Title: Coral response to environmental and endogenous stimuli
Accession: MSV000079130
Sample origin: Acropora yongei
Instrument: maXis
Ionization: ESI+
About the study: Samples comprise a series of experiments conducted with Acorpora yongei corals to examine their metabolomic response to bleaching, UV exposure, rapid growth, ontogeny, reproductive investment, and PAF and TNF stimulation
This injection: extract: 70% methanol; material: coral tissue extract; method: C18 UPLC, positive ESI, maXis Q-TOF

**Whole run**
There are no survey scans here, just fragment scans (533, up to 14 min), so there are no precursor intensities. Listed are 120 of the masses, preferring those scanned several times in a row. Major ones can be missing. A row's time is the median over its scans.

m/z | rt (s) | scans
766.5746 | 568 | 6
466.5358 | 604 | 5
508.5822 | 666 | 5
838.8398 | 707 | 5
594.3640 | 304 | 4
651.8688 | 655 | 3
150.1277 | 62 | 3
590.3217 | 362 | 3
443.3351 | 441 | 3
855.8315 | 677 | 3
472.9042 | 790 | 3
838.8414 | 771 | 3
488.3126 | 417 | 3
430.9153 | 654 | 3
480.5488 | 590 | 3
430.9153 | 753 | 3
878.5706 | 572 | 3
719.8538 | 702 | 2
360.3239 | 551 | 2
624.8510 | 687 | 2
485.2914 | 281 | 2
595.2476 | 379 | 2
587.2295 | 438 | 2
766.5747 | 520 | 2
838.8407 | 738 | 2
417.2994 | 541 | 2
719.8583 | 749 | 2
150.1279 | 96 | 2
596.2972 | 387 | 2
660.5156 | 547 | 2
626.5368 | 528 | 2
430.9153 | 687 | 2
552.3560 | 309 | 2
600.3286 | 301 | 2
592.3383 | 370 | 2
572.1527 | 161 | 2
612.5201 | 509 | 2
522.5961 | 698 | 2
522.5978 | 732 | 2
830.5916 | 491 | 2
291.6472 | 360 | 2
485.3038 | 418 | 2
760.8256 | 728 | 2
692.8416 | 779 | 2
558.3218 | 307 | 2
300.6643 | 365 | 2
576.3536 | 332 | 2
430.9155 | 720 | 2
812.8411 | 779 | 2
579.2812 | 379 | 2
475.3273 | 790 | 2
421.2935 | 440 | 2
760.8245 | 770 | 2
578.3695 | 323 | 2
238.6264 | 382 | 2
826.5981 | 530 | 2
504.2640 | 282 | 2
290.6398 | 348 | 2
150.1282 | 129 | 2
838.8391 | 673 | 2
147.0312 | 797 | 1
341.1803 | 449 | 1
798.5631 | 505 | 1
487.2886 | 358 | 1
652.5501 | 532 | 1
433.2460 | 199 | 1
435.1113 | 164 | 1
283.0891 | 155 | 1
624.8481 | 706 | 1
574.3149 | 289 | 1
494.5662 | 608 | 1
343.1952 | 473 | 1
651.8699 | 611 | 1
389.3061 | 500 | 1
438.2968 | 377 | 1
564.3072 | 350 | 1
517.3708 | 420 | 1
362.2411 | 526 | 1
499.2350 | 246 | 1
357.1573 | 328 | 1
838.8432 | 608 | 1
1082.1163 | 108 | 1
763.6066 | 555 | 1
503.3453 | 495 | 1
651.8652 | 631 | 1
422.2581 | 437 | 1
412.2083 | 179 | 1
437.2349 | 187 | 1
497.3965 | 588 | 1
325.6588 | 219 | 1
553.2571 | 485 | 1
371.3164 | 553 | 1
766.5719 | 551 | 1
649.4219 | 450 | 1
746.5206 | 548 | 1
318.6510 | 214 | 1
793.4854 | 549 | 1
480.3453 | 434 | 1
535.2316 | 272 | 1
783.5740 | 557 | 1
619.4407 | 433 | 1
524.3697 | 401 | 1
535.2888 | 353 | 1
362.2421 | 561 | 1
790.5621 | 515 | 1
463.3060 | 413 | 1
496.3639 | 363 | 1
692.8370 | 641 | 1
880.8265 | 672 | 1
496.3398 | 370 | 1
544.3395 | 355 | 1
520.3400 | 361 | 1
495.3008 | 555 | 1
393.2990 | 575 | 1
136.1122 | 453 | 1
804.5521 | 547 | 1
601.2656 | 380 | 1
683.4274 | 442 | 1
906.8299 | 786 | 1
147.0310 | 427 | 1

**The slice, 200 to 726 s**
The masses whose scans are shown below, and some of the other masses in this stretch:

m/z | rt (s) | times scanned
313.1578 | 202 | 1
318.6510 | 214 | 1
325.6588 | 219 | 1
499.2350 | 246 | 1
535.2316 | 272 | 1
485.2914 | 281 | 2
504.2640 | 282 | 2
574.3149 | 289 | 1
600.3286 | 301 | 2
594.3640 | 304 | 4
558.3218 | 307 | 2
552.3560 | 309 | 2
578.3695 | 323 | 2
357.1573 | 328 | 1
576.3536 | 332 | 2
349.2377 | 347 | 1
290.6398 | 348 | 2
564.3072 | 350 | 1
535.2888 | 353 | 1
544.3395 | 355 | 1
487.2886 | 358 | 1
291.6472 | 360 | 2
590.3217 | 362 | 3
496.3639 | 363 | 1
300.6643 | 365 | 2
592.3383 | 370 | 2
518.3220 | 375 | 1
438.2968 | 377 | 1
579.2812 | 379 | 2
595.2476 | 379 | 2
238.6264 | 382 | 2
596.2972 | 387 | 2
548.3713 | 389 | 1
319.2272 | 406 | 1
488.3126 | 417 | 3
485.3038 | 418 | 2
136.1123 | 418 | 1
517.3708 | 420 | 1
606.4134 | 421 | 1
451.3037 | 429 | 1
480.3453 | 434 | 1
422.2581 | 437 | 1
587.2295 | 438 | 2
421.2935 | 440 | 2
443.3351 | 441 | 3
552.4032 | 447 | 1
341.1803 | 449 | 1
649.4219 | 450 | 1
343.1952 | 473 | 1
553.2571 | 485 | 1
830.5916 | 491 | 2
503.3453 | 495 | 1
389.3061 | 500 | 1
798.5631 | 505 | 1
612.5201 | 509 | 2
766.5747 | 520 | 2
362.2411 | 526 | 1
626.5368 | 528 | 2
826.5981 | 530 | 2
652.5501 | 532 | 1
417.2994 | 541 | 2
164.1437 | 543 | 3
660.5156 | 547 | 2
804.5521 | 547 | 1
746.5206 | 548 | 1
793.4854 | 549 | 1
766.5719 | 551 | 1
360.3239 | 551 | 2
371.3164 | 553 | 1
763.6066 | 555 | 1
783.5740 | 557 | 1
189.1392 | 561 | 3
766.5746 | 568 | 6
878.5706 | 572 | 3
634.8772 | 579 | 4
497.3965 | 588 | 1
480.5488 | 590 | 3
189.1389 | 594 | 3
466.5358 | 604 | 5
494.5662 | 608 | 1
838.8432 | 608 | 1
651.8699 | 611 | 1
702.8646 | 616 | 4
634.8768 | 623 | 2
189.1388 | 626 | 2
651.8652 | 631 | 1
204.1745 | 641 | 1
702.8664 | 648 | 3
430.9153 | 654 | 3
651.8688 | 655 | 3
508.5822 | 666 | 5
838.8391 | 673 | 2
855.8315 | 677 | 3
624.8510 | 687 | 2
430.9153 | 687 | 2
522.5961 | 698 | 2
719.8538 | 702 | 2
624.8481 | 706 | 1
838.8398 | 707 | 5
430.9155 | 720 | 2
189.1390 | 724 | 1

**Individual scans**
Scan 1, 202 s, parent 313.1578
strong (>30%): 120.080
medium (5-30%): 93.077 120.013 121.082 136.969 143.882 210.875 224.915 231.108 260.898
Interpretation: Best ion formula, uncertain: C18H21N2O3+. This scan alone may not settle the call. Much of the strong signal is not assigned to this ion.

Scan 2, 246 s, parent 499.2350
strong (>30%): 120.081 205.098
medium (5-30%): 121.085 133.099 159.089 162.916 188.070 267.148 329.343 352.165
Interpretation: C29H31N4O4+; most likely C29H30N4O4 as [M+H]+. No structure assigned. Estimated probability 0.78.
Peak assignments: m/z 120.081 C8H10N+; m/z 133.099 C5H13N2O2+; m/z 159.089 C5H11N4O2+; m/z 188.070 C11H10NO2+; m/z 205.098 C11H13N2O2+; m/z 352.165 C20H22N3O3+

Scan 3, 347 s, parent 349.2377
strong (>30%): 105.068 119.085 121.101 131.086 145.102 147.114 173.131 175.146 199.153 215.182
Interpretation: The ion is C21H33O4+. Estimated probability 0.98.
Peak assignments: m/z 105.068 C8H9+; m/z 119.085 C9H11+; m/z 121.101 C9H13+; m/z 131.086 C10H11+; m/z 145.102 C11H13+; m/z 173.131 C13H17+; m/z 175.146 C13H19+; m/z 215.182 C16H23+

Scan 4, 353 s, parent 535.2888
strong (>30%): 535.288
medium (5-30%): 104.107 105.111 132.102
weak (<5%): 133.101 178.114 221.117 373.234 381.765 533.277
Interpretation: Best ion formula, uncertain: C27H44NaO9+. This ion alone may not settle the call.

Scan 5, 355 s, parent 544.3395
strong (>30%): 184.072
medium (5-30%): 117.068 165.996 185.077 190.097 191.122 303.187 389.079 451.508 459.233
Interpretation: C28H51NO7P+; most likely C28H50NO7P as [M+H]+. No structure assigned. Estimated probability 0.81.
Peak assignments: m/z 117.068 C9H9+; m/z 184.072 C5H15NO4P+

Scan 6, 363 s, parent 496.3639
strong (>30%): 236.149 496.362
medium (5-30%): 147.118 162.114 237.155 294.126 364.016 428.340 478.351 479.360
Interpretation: Best ion formula, uncertain: C28H50NO6+. Estimated probability 0.59.
Peak assignments: m/z 147.118 C11H15+; m/z 236.149 C10H22NO5+; m/z 428.340 C24H46NO5+ (loss of C4H4O); m/z 478.351 C28H48NO5+ (loss of H2O); m/z 496.362 C28H50NO6+ (precursor)

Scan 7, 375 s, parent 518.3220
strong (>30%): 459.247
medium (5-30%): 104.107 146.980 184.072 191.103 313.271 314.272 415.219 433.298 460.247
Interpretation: Lipid LPC 16:0 (C24H50NO7P, [M+Na]+); chains and positions are not fixed. Estimated probability 0.91.
Peak assignments: m/z 104.107 C5H14NO+; m/z 313.271 C19H37O3+; m/z 415.219 C19H37NaO6P+; m/z 459.247 C21H41NaO7P+ (loss of C3H9N); m/z 460.247 C20H40NNaO7P+ (loss of C4H10)

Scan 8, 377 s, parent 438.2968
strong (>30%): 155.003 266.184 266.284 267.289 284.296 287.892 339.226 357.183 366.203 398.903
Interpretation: Best ion formula, uncertain: C21H45NO6P+. This scan alone may not settle the call.

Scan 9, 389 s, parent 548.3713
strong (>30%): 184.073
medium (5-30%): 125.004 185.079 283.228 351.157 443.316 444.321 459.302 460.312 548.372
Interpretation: A weak lead: LPC 20:2, C28H54NO7P, [M+H]+. Estimated probability 0.58.
Peak assignments: m/z 184.073 C5H15NO4P+; m/z 283.228 C17H31O3+; m/z 351.157 C15H28O7P+; m/z 444.321 C24H47NO4P+; m/z 459.302 C28H44O3P+; m/z 548.372 C28H55NO7P+ (precursor)

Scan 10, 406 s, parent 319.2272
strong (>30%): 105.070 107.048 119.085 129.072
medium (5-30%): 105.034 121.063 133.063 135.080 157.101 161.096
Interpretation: The ion is C20H31O3+. Estimated probability 0.98.
Peak assignments: m/z 105.034 C7H5O+; m/z 105.070 C8H9+; m/z 107.048 C7H7O+; m/z 119.085 C9H11+; m/z 121.063 C8H9O+; m/z 129.072 C10H9+; m/z 135.080 C9H11O+; m/z 157.101 C12H13+; m/z 161.096 C11H13O+

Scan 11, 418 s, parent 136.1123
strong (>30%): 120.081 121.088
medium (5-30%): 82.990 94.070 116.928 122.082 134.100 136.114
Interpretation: The ion is C9H14N+. Estimated probability 0.94. Class: Pyridines and derivatives. This scan alone may not settle the call.
Peak assignments: m/z 120.081 C8H10N+ (loss of CH4)

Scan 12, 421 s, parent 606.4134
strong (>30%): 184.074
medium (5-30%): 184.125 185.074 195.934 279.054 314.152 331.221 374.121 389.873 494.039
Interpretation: Likely the lipid PC 23:1 (C31H60NO8P, [M+H]+). Estimated probability 0.75.

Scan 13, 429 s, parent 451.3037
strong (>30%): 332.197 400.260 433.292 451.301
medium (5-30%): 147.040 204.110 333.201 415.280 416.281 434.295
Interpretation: Best ion formula, uncertain: C24H44NaO6+. This scan alone may not settle the call. Estimated probability 0.73.
Peak assignments: m/z 147.040 C7H8NaO2+; m/z 333.201 C18H30NaO4+; m/z 433.292 C24H42NaO5+ (loss of H2O); m/z 451.301 C24H44NaO6+ (precursor)

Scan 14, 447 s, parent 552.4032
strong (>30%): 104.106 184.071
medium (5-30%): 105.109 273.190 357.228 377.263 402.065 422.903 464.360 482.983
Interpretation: The ion is C28H59NO7P+. Estimated probability 0.94.
Peak assignments: m/z 104.106 C5H14NO+; m/z 184.071 C5H15NO4P+

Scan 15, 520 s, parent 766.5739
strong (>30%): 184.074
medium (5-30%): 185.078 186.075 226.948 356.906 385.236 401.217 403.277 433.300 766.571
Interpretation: The ion is C44H81NO7P+. Estimated probability 0.98.
Peak assignments: m/z 186.075 C8H12NO4+; m/z 766.571 C44H81NO7P+ (precursor)

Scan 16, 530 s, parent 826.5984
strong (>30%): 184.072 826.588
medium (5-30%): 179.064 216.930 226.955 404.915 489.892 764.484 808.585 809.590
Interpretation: C46H85NO9P+; most likely C46H84NO9P as [M+H]+. No structure assigned. Estimated probability 0.75.
Peak assignments: m/z 184.072 C5H15NO4P+; m/z 808.585 C46H83NO8P+ (loss of H2O); m/z 826.588 C46H85NO9P+ (precursor)

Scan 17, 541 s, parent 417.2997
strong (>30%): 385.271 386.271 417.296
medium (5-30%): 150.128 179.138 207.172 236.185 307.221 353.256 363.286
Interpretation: C24H42NaO4+; most likely C24H42O4 as [M+Na]+. No structure assigned. This scan alone may not settle the call. Estimated probability 0.77.
Peak assignments: m/z 307.221 C17H32NaO3+; m/z 385.271 C23H38NaO3+ (loss of CH4O); m/z 417.296 C24H42NaO4+ (precursor)

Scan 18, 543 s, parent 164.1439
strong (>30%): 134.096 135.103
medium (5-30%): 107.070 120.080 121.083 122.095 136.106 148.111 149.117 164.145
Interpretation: C11H18N+; most likely C11H17N as [M+H]+. No structure assigned. This scan alone may not settle the call. Estimated probability 0.91.
Peak assignments: m/z 120.080 C8H10N+ (loss of C3H8); m/z 122.095 C8H12N+ (loss of C3H6); m/z 134.096 C9H12N+ (loss of C2H6); m/z 148.111 C10H14N+ (loss of CH4); m/z 164.145 C11H18N+ (precursor)

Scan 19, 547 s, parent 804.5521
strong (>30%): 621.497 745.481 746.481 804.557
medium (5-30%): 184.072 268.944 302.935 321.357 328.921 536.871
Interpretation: The ion is C44H80NNaO8P+. This ion alone may not settle the call.

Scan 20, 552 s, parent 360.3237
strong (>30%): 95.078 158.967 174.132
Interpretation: The ion is C22H43NNaO+. This ion alone may not settle the call. Much of the strong signal is not assigned to this ion.

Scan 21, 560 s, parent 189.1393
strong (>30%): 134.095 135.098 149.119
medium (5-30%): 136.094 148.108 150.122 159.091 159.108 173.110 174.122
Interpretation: The ion is C12H17N2+.

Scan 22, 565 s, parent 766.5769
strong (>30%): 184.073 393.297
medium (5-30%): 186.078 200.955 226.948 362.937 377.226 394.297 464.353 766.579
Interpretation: Best ion formula, uncertain: C44H81NO7P+. Estimated probability 0.83. Class: Glycerophospholipids.
Peak assignments: m/z 184.073 C5H15NO4P+; m/z 393.297 C24H41O4+; m/z 394.297 C23H40NO4+; m/z 766.579 C44H81NO7P+ (precursor)

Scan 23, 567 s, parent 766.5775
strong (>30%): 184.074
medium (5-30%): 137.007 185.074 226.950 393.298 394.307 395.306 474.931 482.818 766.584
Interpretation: Best ion formula, uncertain: C44H81NO7P+. Estimated probability 0.58.
Peak assignments: m/z 393.298 C24H41O4+

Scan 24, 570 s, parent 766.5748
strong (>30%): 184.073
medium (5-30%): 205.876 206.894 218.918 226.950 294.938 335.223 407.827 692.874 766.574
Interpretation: Best ion formula, uncertain: C44H81NO7P+. Estimated probability 0.75.
Peak assignments: m/z 184.073 C5H15NO4P+; m/z 335.223 C20H31O4+; m/z 766.574 C44H81NO7P+ (precursor)

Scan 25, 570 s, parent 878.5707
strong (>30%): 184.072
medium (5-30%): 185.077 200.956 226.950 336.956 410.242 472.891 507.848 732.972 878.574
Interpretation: A weak lead: PC 44:11;O, C52H82NO9P, [M+H-H2O]+. Estimated probability 0.58.
Peak assignments: m/z 184.072 C5H15NO4P+; m/z 878.574 C52H81NO8P+ (precursor)

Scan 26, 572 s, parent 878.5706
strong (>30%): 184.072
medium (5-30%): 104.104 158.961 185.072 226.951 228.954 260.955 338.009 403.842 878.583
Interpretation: Likely the lipid PC 44:12 (C52H80NO8P, [M+H]+). This scan alone may not settle the call. Estimated probability 0.73.
Peak assignments: m/z 184.072 C5H15NO4P+

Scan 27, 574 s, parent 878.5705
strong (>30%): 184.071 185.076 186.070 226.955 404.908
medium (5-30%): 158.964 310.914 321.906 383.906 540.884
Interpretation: Best ion formula, uncertain: C52H81NO8P+. This scan alone may not settle the call. Much of the strong signal is not assigned to this ion.

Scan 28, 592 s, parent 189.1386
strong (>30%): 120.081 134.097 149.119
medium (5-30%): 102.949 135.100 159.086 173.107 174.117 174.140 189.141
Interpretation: C12H17N2+; most likely C12H16N2 as [M+H]+. No structure assigned. Estimated probability 0.88.
Candidates for C12H16N2 [M+H]+, with the chance of each: 3-(N-ethyl-3-methylanilino)propanenitrile, CCN(CCC#N)c1cccc(C)c1 (0.12); not listed (0.88)
Peak assignments: m/z 120.081 C8H10N+ (loss of C4H7N); m/z 134.097 C9H12N+ (loss of C3H5N); m/z 173.107 C11H13N2+ (loss of CH4)

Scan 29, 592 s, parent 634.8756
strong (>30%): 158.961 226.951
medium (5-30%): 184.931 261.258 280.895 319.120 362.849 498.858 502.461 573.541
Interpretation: Reads as salt cluster ion. This scan alone may not settle the call. Estimated probability 0.74.

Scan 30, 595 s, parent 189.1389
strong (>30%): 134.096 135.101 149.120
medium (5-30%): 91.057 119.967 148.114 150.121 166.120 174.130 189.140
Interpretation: The ion is C12H17N2+. This scan alone may not settle the call. Estimated probability 0.97.
Peak assignments: m/z 134.096 C9H12N+ (loss of C3H5N); m/z 148.114 C10H14N+ (loss of C2H3N); m/z 189.140 C12H17N2+ (precursor)

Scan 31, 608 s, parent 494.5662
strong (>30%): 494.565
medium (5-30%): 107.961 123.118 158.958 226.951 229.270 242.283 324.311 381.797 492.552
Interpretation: Best ion formula, uncertain: C34H72N+.

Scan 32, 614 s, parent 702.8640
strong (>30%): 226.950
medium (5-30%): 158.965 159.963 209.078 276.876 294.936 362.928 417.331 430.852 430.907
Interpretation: Reads as salt cluster ion. This scan alone may not settle the call. Estimated probability 0.78.

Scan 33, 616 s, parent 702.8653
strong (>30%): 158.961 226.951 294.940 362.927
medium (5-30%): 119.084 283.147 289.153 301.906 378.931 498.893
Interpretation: Reads as salt cluster ion. This scan alone may not settle the call. Estimated probability 0.75.

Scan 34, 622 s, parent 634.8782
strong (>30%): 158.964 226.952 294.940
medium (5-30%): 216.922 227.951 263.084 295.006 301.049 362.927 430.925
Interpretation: Reads as salt cluster ion. This scan alone may not settle the call. Estimated probability 0.78.

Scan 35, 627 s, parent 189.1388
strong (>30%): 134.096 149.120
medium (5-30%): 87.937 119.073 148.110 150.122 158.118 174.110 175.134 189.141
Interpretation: The ion is C12H17N2+. This scan alone may not settle the call. Estimated probability 0.93.
Peak assignments: m/z 134.096 C9H12N+ (loss of C3H5N); m/z 148.110 C10H14N+ (loss of C2H3N)

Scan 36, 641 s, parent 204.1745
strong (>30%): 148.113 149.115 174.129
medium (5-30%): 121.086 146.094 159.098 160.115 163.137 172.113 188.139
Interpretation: The ion is C14H22N+. Much of the strong signal is not assigned to this ion.

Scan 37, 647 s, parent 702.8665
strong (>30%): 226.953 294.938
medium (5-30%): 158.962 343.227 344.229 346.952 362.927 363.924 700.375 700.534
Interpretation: Reads as salt cluster ion. This scan alone may not settle the call. Estimated probability 0.69.

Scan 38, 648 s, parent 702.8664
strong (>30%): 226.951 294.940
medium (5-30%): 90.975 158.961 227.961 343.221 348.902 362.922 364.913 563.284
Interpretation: Reads as salt cluster ion. This scan alone may not settle the call. Estimated probability 0.71.

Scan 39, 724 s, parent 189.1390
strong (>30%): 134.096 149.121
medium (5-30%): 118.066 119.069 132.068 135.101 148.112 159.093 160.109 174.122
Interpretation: The ion is C12H17N2+. Estimated probability 0.99.
Peak assignments: m/z 118.066 C8H8N+ (loss of C4H9N); m/z 134.096 C9H12N+ (loss of C3H5N); m/z 148.112 C10H14N+ (loss of C2H3N); m/z 159.093 C10H11N2+ (loss of C2H6)

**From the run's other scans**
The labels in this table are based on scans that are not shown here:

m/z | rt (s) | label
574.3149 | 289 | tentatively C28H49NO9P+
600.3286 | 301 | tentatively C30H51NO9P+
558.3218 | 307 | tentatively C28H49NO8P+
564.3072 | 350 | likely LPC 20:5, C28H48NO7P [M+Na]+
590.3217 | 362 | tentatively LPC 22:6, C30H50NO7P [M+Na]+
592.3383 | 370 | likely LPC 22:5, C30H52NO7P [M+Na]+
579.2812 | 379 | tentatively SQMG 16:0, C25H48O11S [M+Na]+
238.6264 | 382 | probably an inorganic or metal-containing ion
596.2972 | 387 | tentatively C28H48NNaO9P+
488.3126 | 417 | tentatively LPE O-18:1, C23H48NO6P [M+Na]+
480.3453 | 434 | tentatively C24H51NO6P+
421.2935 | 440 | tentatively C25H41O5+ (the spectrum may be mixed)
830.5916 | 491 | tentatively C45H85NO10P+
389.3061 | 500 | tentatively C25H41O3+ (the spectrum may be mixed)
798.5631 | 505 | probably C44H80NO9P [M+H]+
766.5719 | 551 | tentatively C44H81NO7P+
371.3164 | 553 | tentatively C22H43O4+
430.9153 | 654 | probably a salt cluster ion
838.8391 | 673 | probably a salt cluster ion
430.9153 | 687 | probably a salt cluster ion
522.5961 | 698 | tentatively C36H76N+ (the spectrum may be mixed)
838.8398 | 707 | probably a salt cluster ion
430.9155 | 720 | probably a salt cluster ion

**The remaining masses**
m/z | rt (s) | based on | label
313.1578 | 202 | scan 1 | tentatively C18H21N2O3+ (the spectrum may be mixed)
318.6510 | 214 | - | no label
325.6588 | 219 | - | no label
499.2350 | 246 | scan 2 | probably C29H30N4O4 [M+H]+
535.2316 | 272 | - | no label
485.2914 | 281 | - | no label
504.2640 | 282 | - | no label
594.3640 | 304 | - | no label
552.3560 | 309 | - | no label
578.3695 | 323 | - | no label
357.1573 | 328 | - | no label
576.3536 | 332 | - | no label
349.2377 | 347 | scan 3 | C21H33O4+
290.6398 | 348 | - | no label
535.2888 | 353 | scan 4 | tentatively C27H44NaO9+
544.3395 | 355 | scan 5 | probably C28H50NO7P [M+H]+
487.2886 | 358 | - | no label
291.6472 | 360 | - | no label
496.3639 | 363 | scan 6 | tentatively C28H50NO6+
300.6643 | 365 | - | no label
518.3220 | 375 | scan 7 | LPC 16:0, C24H50NO7P [M+Na]+
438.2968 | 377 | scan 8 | tentatively C21H45NO6P+
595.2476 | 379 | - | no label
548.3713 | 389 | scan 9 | tentatively LPC 20:2, C28H54NO7P [M+H]+
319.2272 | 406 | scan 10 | C20H31O3+
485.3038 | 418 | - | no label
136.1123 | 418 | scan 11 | probably C9H14N+
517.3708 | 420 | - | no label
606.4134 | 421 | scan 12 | likely PC 23:1, C31H60NO8P [M+H]+
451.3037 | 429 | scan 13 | tentatively C24H44NaO6+
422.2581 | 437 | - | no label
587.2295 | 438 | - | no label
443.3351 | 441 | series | likely a PEG-type polymer or detergent, one of a series 44.026 Da apart in neutral mass
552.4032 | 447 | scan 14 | C28H59NO7P+
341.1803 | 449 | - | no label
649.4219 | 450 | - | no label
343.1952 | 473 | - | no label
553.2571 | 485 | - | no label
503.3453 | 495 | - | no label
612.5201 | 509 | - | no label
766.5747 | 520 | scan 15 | C44H81NO7P+
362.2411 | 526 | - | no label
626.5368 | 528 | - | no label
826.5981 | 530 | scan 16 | probably C46H84NO9P [M+H]+
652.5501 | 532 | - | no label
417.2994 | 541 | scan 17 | probably C24H42O4 [M+Na]+
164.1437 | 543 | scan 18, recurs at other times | probably C11H17N [M+H]+ (perhaps background, or a peak's tail)
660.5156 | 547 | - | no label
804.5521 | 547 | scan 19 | probably C44H80NNaO8P+
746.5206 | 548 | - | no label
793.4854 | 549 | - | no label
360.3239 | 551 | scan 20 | probably C22H43NNaO+ (the spectrum may be mixed)
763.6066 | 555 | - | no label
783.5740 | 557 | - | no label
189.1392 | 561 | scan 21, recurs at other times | probably C12H17N2+ (perhaps background, or a peak's tail)
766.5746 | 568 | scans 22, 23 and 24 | tentatively C44H81NO7P+
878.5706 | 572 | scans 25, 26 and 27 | likely PC 44:12, C52H80NO8P [M+H]+
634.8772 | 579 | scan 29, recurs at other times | probably a salt cluster ion (perhaps background, or a peak's tail)
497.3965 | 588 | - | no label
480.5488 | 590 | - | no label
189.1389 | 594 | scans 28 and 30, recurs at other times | probably C12H16N2 [M+H]+ (perhaps background, or a peak's tail)
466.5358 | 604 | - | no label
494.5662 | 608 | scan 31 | tentatively C34H72N+
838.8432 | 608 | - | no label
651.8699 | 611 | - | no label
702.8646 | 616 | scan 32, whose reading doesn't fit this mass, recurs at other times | no label (perhaps background, or a peak's tail)
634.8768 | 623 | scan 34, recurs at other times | probably a salt cluster ion (perhaps background, or a peak's tail)
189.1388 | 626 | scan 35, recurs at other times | probably C12H17N2+ (perhaps background, or a peak's tail)
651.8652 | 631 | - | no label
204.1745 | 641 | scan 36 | probably C14H22N+ (the spectrum may be mixed)
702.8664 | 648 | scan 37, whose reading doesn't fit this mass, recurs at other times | no label (perhaps background, or a peak's tail)
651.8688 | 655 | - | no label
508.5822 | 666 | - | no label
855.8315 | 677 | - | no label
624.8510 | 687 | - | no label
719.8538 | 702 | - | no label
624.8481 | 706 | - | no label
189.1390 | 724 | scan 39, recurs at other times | C12H17N2+ (perhaps background, or a peak's tail)